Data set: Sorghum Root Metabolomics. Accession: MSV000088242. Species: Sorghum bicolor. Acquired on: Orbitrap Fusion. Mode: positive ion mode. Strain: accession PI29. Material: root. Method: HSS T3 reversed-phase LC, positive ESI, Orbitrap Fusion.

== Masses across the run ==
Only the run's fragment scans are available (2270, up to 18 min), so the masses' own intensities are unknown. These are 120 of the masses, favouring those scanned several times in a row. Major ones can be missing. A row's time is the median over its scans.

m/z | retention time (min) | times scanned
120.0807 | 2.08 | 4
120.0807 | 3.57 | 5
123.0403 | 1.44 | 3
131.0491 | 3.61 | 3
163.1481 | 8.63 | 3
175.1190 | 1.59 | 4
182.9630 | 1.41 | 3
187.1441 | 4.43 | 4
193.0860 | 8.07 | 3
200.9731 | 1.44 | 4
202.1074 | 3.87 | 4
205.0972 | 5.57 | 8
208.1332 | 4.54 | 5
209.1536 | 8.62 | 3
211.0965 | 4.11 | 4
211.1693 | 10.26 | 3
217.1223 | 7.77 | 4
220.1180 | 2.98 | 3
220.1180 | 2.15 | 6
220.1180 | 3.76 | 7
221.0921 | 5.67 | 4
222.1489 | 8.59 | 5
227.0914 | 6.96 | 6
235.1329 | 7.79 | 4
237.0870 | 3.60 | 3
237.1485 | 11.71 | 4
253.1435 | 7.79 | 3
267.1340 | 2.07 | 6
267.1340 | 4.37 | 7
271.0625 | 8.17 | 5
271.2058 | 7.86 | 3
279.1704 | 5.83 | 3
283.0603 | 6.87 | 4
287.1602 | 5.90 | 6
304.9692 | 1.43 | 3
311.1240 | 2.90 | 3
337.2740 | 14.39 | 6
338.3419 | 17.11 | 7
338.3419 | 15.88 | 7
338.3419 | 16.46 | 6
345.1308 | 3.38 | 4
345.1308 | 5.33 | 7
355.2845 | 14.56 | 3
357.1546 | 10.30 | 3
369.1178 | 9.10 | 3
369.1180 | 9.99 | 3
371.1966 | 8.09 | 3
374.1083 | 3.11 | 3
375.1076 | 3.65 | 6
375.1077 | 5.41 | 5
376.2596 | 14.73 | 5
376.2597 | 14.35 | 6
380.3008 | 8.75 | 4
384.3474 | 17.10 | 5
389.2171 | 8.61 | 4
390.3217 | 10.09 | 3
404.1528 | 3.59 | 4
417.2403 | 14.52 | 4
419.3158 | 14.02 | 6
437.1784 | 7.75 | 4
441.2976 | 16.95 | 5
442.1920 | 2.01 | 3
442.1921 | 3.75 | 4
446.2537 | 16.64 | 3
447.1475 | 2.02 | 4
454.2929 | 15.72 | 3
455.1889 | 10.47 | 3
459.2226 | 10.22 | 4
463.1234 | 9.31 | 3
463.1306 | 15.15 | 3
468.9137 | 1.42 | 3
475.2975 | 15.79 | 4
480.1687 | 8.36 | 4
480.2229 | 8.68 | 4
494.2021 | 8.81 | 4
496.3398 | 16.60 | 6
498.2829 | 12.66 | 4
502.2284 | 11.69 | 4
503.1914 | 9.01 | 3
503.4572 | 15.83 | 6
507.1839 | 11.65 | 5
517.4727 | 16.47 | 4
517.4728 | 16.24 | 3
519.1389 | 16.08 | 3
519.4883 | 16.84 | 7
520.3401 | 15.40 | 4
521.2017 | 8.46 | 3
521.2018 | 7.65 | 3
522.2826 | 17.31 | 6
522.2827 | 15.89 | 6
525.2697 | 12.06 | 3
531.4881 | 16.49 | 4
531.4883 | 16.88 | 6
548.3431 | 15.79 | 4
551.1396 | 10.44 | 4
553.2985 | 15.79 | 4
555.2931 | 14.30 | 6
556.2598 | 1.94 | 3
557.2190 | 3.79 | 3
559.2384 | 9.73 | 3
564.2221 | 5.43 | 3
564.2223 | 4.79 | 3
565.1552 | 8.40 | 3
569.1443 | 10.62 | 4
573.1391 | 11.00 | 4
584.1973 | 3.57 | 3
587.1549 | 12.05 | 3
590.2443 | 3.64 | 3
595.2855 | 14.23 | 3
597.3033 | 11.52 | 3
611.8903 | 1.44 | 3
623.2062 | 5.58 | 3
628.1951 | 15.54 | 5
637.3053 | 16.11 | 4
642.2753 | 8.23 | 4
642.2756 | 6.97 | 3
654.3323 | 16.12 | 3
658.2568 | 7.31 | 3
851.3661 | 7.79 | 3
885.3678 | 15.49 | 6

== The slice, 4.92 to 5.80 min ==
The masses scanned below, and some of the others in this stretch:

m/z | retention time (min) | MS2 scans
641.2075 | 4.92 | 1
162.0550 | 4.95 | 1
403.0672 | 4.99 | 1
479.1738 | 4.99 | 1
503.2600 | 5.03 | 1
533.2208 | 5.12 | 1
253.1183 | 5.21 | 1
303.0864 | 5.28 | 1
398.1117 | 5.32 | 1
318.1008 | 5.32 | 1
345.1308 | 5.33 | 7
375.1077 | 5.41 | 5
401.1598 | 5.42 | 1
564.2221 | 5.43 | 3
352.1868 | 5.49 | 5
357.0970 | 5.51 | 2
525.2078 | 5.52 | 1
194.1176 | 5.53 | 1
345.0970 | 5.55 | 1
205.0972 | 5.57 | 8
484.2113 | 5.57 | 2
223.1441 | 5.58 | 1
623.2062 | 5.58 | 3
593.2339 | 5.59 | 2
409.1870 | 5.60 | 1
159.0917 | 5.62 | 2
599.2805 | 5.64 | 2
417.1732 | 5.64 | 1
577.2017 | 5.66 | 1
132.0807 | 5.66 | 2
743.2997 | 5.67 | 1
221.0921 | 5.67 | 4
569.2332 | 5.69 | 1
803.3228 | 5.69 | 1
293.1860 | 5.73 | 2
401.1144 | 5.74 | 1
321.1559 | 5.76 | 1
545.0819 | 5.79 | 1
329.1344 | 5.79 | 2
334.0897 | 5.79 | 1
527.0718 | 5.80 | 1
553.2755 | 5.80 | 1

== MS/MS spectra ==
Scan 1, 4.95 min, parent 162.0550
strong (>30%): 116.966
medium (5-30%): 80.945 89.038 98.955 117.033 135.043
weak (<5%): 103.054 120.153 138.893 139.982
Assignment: Tentative composition C9H8NO2+. Some main peaks are unassigned, so the spectrum may be mixed.

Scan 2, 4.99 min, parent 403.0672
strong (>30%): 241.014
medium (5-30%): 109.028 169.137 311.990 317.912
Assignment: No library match. Candidate ion formulas, none certain: C14H20NaO10S+, score 0.28. Losses from the precursor: C6H10O5 to 241.014. Fragments with one fitting formula: 109.028 C6H5O2+.

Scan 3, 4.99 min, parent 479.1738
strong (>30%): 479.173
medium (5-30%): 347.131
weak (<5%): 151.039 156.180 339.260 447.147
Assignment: Ion C18H32NaO13+, likely [M+Na]+ of C18H32O13; structure open.
Annotated peaks: 151.039 C8H7O3+; 347.131 C13H24NaO9+; 447.147 C17H28NaO12+ (CH4O lost); 479.173 precursor

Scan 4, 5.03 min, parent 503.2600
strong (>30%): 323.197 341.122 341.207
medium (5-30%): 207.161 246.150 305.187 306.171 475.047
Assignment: Ion C23H39N2O10+, likely [M+H]+ of C23H38N2O10; structure open.
Annotated peaks: 306.171 C20H22N2O+•; 323.197 C17H27N2O4+; 341.122 C16H21O8+; 341.207 C17H29N2O5+

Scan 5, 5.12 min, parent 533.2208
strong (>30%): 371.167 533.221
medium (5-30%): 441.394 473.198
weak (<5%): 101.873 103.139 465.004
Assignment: Tentative composition C22H38NaO13+.
Annotated peaks: 371.167 C16H28NaO8+; 473.198 C20H34NaO11+ (C2H4O2 lost); 533.221 precursor

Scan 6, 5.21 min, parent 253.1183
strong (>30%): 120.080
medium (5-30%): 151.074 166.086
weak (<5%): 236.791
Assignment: [M+H]+ of C12H16N2O4; a weak lead is H-Phe-Ser-OH, NC(Cc1ccccc1)C(=O)NC(CO)C(=O)O or something close to it. Likely class: Carboxylic acids and derivatives.
Annotated peaks: 120.080 C8H10N+; 151.074 C9H11O2+; 166.086 C9H12NO2+ (C3H5NO2 lost)

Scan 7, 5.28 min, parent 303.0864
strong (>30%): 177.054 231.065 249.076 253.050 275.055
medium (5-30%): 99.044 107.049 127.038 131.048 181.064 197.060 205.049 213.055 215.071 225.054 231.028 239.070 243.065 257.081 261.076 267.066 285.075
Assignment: Ion C16H15O6+, likely [M+H]+ of C16H14O6; structure open.
Annotated peaks: 99.044 C5H7O2+; 107.049 C7H7O+; 127.038 C6H7O3+; 131.048 C9H7O+; 177.054 C10H9O3+; 181.064 C13H9O+; 197.060 C13H9O2+; 205.049 C11H9O4+ (C5H6O2 lost); 213.055 C13H9O3+ (C3H6O3 lost); 215.071 C13H11O3+ (C3H4O3 lost); 225.054 C14H9O3+ (C2H6O3 lost); 231.028 C12H7O5+ (C4H8O lost); 231.065 C13H11O4+ (C3H4O2 lost); 239.070 C15H11O3+ (CH2O2 + H2O lost); 243.065 C14H11O4+ (C2H4O2 lost); 249.076 C13H13O5+ (C3H2O lost); 253.050 C15H9O4+; 275.055 C14H11O6+ (C2H4 lost); 285.075 C16H13O5+ (H2O lost)

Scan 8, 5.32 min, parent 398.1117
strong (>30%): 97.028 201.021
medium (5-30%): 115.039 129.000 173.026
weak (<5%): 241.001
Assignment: Tentative composition C14H24NO10S+.
Annotated peaks: 97.028 C5H5O2+; 115.039 C5H7O3+; 129.000 C5H5O2S+; 173.026 C7H9O3S+; 201.021 C8H9O4S+; 241.001 C6H9O8S+

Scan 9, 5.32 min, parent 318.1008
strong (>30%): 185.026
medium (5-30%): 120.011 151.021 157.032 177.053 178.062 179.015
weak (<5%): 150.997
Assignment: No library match. Candidate ion formulas, none certain: C13H20NO6S+, score 0.40.

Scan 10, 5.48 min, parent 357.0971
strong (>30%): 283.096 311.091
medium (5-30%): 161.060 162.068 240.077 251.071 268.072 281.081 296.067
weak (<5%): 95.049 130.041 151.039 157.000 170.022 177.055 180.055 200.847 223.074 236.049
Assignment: Composition C19H17O7+; not identified further.
Annotated peaks: 151.039 C8H7O3+; 161.060 C10H9O2+; 162.068 C10H10O2+•; 177.055 C10H9O3+; 281.081 C17H13O4+ (C2H4O3 lost); 283.096 C17H15O4+ (C2H2O3 lost); 311.091 C18H15O5+ (CH2O2 lost)

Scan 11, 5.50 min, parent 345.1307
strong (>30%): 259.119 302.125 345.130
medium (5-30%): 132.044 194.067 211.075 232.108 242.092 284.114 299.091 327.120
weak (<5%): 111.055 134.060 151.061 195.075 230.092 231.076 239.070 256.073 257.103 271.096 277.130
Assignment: Probably not a sample metabolite as such: calcium adduct ion, CaC11H26N2O6Na+.

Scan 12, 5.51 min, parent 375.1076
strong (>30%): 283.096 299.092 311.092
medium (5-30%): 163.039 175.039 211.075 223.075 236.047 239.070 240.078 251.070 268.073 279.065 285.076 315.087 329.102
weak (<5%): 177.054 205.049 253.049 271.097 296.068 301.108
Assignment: Ion C19H19O8+, likely [M+H]+ of C19H18O8; structure open.
Candidates for C19H18O8 [M+H]+, with the chance of each: COc1cc(C2Oc3c(OC)cc(C(=O)C(=O)O)cc3C2CO)ccc1O (in silico) 0.16; other 0.84
Annotated peaks: 163.039 C9H7O3+; 175.039 C10H7O3+; 177.054 C10H9O3+; 211.075 C14H11O2+; 223.075 C15H11O2+; 239.070 C15H11O3+; 240.078 C15H12O3+•; 251.070 C16H11O3+; 268.073 C16H12O4+•; 271.097 C16H15O4+; 279.065 C17H11O4+; 283.096 C17H15O4+ (C2H4O4 lost); 285.076 C16H13O5+ (C3H6O3 lost); 299.092 C17H15O5+ (C2H4O3 lost); 311.092 C18H15O5+ (CH2O2 + H2O lost)

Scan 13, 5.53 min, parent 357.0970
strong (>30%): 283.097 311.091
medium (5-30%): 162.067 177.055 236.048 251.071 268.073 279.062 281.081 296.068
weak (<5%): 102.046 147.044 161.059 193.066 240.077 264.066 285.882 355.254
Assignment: Composition C19H17O7+; not identified further.
Annotated peaks: 147.044 C9H7O2+; 177.055 C10H9O3+; 268.073 C16H12O4+•; 281.081 C17H13O4+ (C2H4O3 lost); 283.097 C17H15O4+ (C2H2O3 lost); 311.091 C18H15O5+ (CH2O2 lost)

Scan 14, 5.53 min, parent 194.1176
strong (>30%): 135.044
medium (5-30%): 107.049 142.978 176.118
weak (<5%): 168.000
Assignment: Composition C11H16NO2+; not identified further.
Annotated peaks: 107.049 C7H7O+ (C4H9NO lost); 135.044 C8H7O2+ (C3H9N lost)

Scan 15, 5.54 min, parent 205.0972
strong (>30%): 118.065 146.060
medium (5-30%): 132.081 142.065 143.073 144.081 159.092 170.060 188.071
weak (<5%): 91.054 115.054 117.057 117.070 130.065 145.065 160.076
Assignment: [M+H]+, C11H12N2O2, NC(Cc1c[nH]c2ccccc12)C(=O)O, Tryptophan [level 2] No standard was run, so an isomer is possible. Compound class: Organoheterocyclic compounds > Indoles and derivatives.
Annotated peaks: 91.054 C7H7+; 115.054 C9H7+ (C2H6N2O2 lost); 117.070 C9H9+ (C2H4N2O2 lost); 118.065 C8H8N+ (*c1c[nH]c2ccccc12); 130.065 C9H8N+ indolylmethyl (quinolinium); 132.081 C9H10N+ (*Cc1c[nH]c2ccccc12); 142.065 C10H8N+ (CH5NO2 lost); 143.073 C10H9N+•; 144.081 C10H10N+ (CH3NO2 lost); 146.060 C9H8NO+ (C2H5NO lost); 159.092 C10H11N2+ tryptophan immonium; 160.076 C10H10NO+ (CH3NO lost); 170.060 C11H8NO+ (H2O + NH3 lost); 188.071 C11H10NO2+ (NH3 lost)

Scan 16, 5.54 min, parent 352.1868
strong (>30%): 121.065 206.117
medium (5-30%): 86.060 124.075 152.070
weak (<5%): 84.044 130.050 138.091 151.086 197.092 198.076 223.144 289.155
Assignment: Ion C17H26N3O5+, likely [M+H]+ of C17H25N3O5; structure open. Likely class: Carboxylic acids and derivatives.
Candidates for C17H25N3O5 [M+H]+, with the chance of each: NC(CCC(=O)NCCCC(=O)NCCc1ccc(O)cc1)C(=O)O (in silico) 0.22; other 0.78
Annotated peaks: 86.060 C4H8NO+; 121.065 C8H9O+; 124.075 C7H10NO+; 152.070 C8H10NO2+; 197.092 C9H13N2O3+; 198.076 C9H12NO4+; 206.117 C12H16NO2+

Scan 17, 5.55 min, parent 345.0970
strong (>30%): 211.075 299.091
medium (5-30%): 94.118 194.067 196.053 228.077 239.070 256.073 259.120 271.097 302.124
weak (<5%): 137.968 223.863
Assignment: Ion C18H17O7+, likely [M+H]+ of C18H16O7; structure open. Likely class: 2-arylbenzofuran flavonoids.
Candidates for C18H16O7 [M+H]+, with the chance of each: COc1cc(-c2oc3cc(OC)c(O)cc3c2CC(=O)O)ccc1O (in silico) 0.16; COc1cc(C=O)cc(-c2cc(C=CC(=O)O)cc(OC)c2O)c1O 0.07; other 0.77
Annotated peaks: 211.075 C14H11O2+; 239.070 C15H11O3+; 256.073 C15H12O4+•; 271.097 C16H15O4+ (C2H2O3 lost); 299.091 C17H15O5+ (CH2O2 lost)

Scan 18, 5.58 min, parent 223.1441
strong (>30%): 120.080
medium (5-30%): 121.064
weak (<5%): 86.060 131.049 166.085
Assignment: Composition C12H19N2O2+; not identified further.
Annotated peaks: 86.060 C4H8NO+; 120.080 C8H10N+; 121.064 C8H9O+; 131.049 C9H7O+

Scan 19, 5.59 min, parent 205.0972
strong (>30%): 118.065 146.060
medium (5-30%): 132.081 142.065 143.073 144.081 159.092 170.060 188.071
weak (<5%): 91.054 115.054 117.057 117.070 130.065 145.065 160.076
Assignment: Level 2: Tryptophan | C11H12N2O2 | [M+H]+ | NC(Cc1c[nH]c2ccccc12)C(=O)O Stereochemistry is not determined. Compound class: Organoheterocyclic compounds > Indoles and derivatives.
Annotated peaks: 91.054 C7H7+; 115.054 C9H7+ (C2H6N2O2 lost); 117.070 C9H9+ (C2H4N2O2 lost); 118.065 C8H8N+ (*c1c[nH]c2ccccc12); 130.065 C9H8N+ indolylmethyl (quinolinium); 132.081 C9H10N+ (*Cc1c[nH]c2ccccc12); 142.065 C10H8N+ (CH5NO2 lost); 144.081 C10H10N+ (CH3NO2 lost); 146.060 C9H8NO+ (C2H5NO lost); 159.092 C10H11N2+ tryptophan immonium; 160.076 C10H10NO+ (CH3NO lost); 170.060 C11H8NO+ (H2O + NH3 lost); 188.071 C11H10NO2+ (NH3 lost)

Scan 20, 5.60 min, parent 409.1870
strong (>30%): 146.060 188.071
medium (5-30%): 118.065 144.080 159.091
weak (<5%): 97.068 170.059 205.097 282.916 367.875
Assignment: Comes out with scan 15, and together they fit one molecule, C11H12N2O2, as [M+H]+ there and [2M+H]+ here. So this ion is probably C22H25N4O4+.
Annotated peaks: 118.065 C8H8N+; 144.080 C10H10N+; 146.060 C9H8NO+; 159.091 C10H11N2+; 188.071 C11H10NO2+

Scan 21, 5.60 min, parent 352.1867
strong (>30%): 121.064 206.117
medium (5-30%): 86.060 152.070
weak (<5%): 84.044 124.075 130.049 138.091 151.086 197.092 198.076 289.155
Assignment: Ion C17H26N3O5+, likely [M+H]+ of C17H25N3O5; structure open. Likely class: Carboxylic acids and derivatives.
Candidates for C17H25N3O5 [M+H]+, with the chance of each: NC(CCC(=O)NCCCC(=O)NCCc1ccc(O)cc1)C(=O)O (in silico) 0.22; other 0.78
Annotated peaks: 86.060 C4H8NO+; 121.064 C8H9O+; 124.075 C7H10NO+; 152.070 C8H10NO2+; 197.092 C9H13N2O3+; 206.117 C12H16NO2+

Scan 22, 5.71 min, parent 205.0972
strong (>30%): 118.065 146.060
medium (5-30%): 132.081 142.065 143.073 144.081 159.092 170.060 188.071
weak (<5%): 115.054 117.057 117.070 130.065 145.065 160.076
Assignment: Putatively Tryptophan (C11H12N2O2, [M+H]+): NC(Cc1c[nH]c2ccccc12)C(=O)O A positional isomer or stereoisomer could give the same spectrum.
Annotated peaks: 115.054 C9H7+ (C2H6N2O2 lost); 117.070 C9H9+ (C2H4N2O2 lost); 118.065 C8H8N+ (*c1c[nH]c2ccccc12); 130.065 C9H8N+ indolylmethyl (quinolinium); 132.081 C9H10N+ (*Cc1c[nH]c2ccccc12); 142.065 C10H8N+ (CH5NO2 lost); 144.081 C10H10N+ (CH3NO2 lost); 146.060 C9H8NO+ (C2H5NO lost); 159.092 C10H11N2+ tryptophan immonium; 160.076 C10H10NO+ (CH3NO lost); 170.060 C11H8NO+ (H2O + NH3 lost); 188.071 C11H10NO2+ (NH3 lost)

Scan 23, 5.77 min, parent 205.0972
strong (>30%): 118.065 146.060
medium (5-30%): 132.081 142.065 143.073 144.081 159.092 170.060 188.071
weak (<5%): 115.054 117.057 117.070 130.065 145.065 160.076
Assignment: [M+H]+, C11H12N2O2, c1ccc2c(CC(N)C(=O)O)c[nH]c2c1, Tryptophan [level 2]. Compound class: Organoheterocyclic compounds > Indoles and derivatives.
Annotated peaks: 115.054 C9H7+ (C2H6N2O2 lost); 117.070 C9H9+ (C2H4N2O2 lost); 118.065 C8H8N+ (*c1c[nH]c2ccccc12); 130.065 C9H8N+ indolylmethyl (quinolinium); 132.081 C9H10N+ (*Cc1c[nH]c2ccccc12); 142.065 C10H8N+ (CH5NO2 lost); 144.081 C10H10N+ (CH3NO2 lost); 146.060 C9H8NO+ (C2H5NO lost); 159.092 C10H11N2+ tryptophan immonium; 160.076 C10H10NO+ (CH3NO lost); 170.060 C11H8NO+ (H2O + NH3 lost); 188.071 C11H10NO2+ (NH3 lost)

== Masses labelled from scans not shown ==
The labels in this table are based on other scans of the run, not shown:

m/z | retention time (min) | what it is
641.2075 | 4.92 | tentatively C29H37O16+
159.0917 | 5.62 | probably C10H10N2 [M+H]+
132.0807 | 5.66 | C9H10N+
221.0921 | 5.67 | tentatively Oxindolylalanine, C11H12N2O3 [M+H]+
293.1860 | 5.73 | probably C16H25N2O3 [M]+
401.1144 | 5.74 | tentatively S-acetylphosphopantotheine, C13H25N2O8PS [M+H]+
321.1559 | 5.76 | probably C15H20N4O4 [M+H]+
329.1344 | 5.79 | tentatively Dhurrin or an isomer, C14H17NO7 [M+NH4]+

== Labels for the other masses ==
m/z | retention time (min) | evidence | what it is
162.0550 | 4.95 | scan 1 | tentatively C9H8NO2+ (the spectrum may be mixed)
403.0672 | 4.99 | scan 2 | not assigned
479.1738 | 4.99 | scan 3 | probably C18H32O13 [M+Na]+
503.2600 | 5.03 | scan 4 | probably C23H38N2O10 [M+H]+
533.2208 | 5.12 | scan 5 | tentatively C22H38NaO13+
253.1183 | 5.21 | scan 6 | tentatively H-Phe-Ser-OH or an isomer, C12H16N2O4 [M+H]+
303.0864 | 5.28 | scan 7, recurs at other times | probably C16H14O6 [M+H]+ (perhaps background, or a peak's tail)
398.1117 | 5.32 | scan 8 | tentatively C14H24NO10S+
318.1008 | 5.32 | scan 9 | not assigned
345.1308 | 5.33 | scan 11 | probably a calcium adduct ion
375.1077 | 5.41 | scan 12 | probably C19H18O8 [M+H]+
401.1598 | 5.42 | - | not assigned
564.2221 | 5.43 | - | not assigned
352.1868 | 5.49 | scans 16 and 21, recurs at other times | probably C17H25N3O5 [M+H]+ (perhaps background, or a peak's tail)
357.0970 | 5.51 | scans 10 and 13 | C19H17O7+
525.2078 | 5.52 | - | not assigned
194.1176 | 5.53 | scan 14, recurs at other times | C11H16NO2+ (perhaps background, or a peak's tail)
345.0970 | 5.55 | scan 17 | probably C18H16O7 [M+H]+
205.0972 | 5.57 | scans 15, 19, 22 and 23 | putatively Tryptophan, C11H12N2O2 [M+H]+
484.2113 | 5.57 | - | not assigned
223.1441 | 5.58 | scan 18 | C12H19N2O2+
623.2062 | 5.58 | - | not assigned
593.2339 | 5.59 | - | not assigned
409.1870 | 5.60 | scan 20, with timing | probably [2M+H]+ of the molecule that gives 205.0972 (putatively Tryptophan)
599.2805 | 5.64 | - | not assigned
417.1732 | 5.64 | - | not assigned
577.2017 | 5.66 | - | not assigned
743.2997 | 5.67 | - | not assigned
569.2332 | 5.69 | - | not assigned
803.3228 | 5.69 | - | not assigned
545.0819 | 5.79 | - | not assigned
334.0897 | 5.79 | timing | probably [M+Na]+ of the molecule that gives 329.1344 (tentatively Dhurrin or an isomer)
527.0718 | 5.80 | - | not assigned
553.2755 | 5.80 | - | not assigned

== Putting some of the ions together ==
- At 5.57 min, 2 masses probably come from one molecule, putatively Tryptophan (C11H12N2O2): 205.0972 [M+H]+ and 409.1870 [2M+H]+.
- At 5.79 min, 2 masses probably come from one molecule, tentatively Dhurrin or an isomer (C14H17NO7): 329.1344 [M+NH4]+ and 334.0897 [M+Na]+.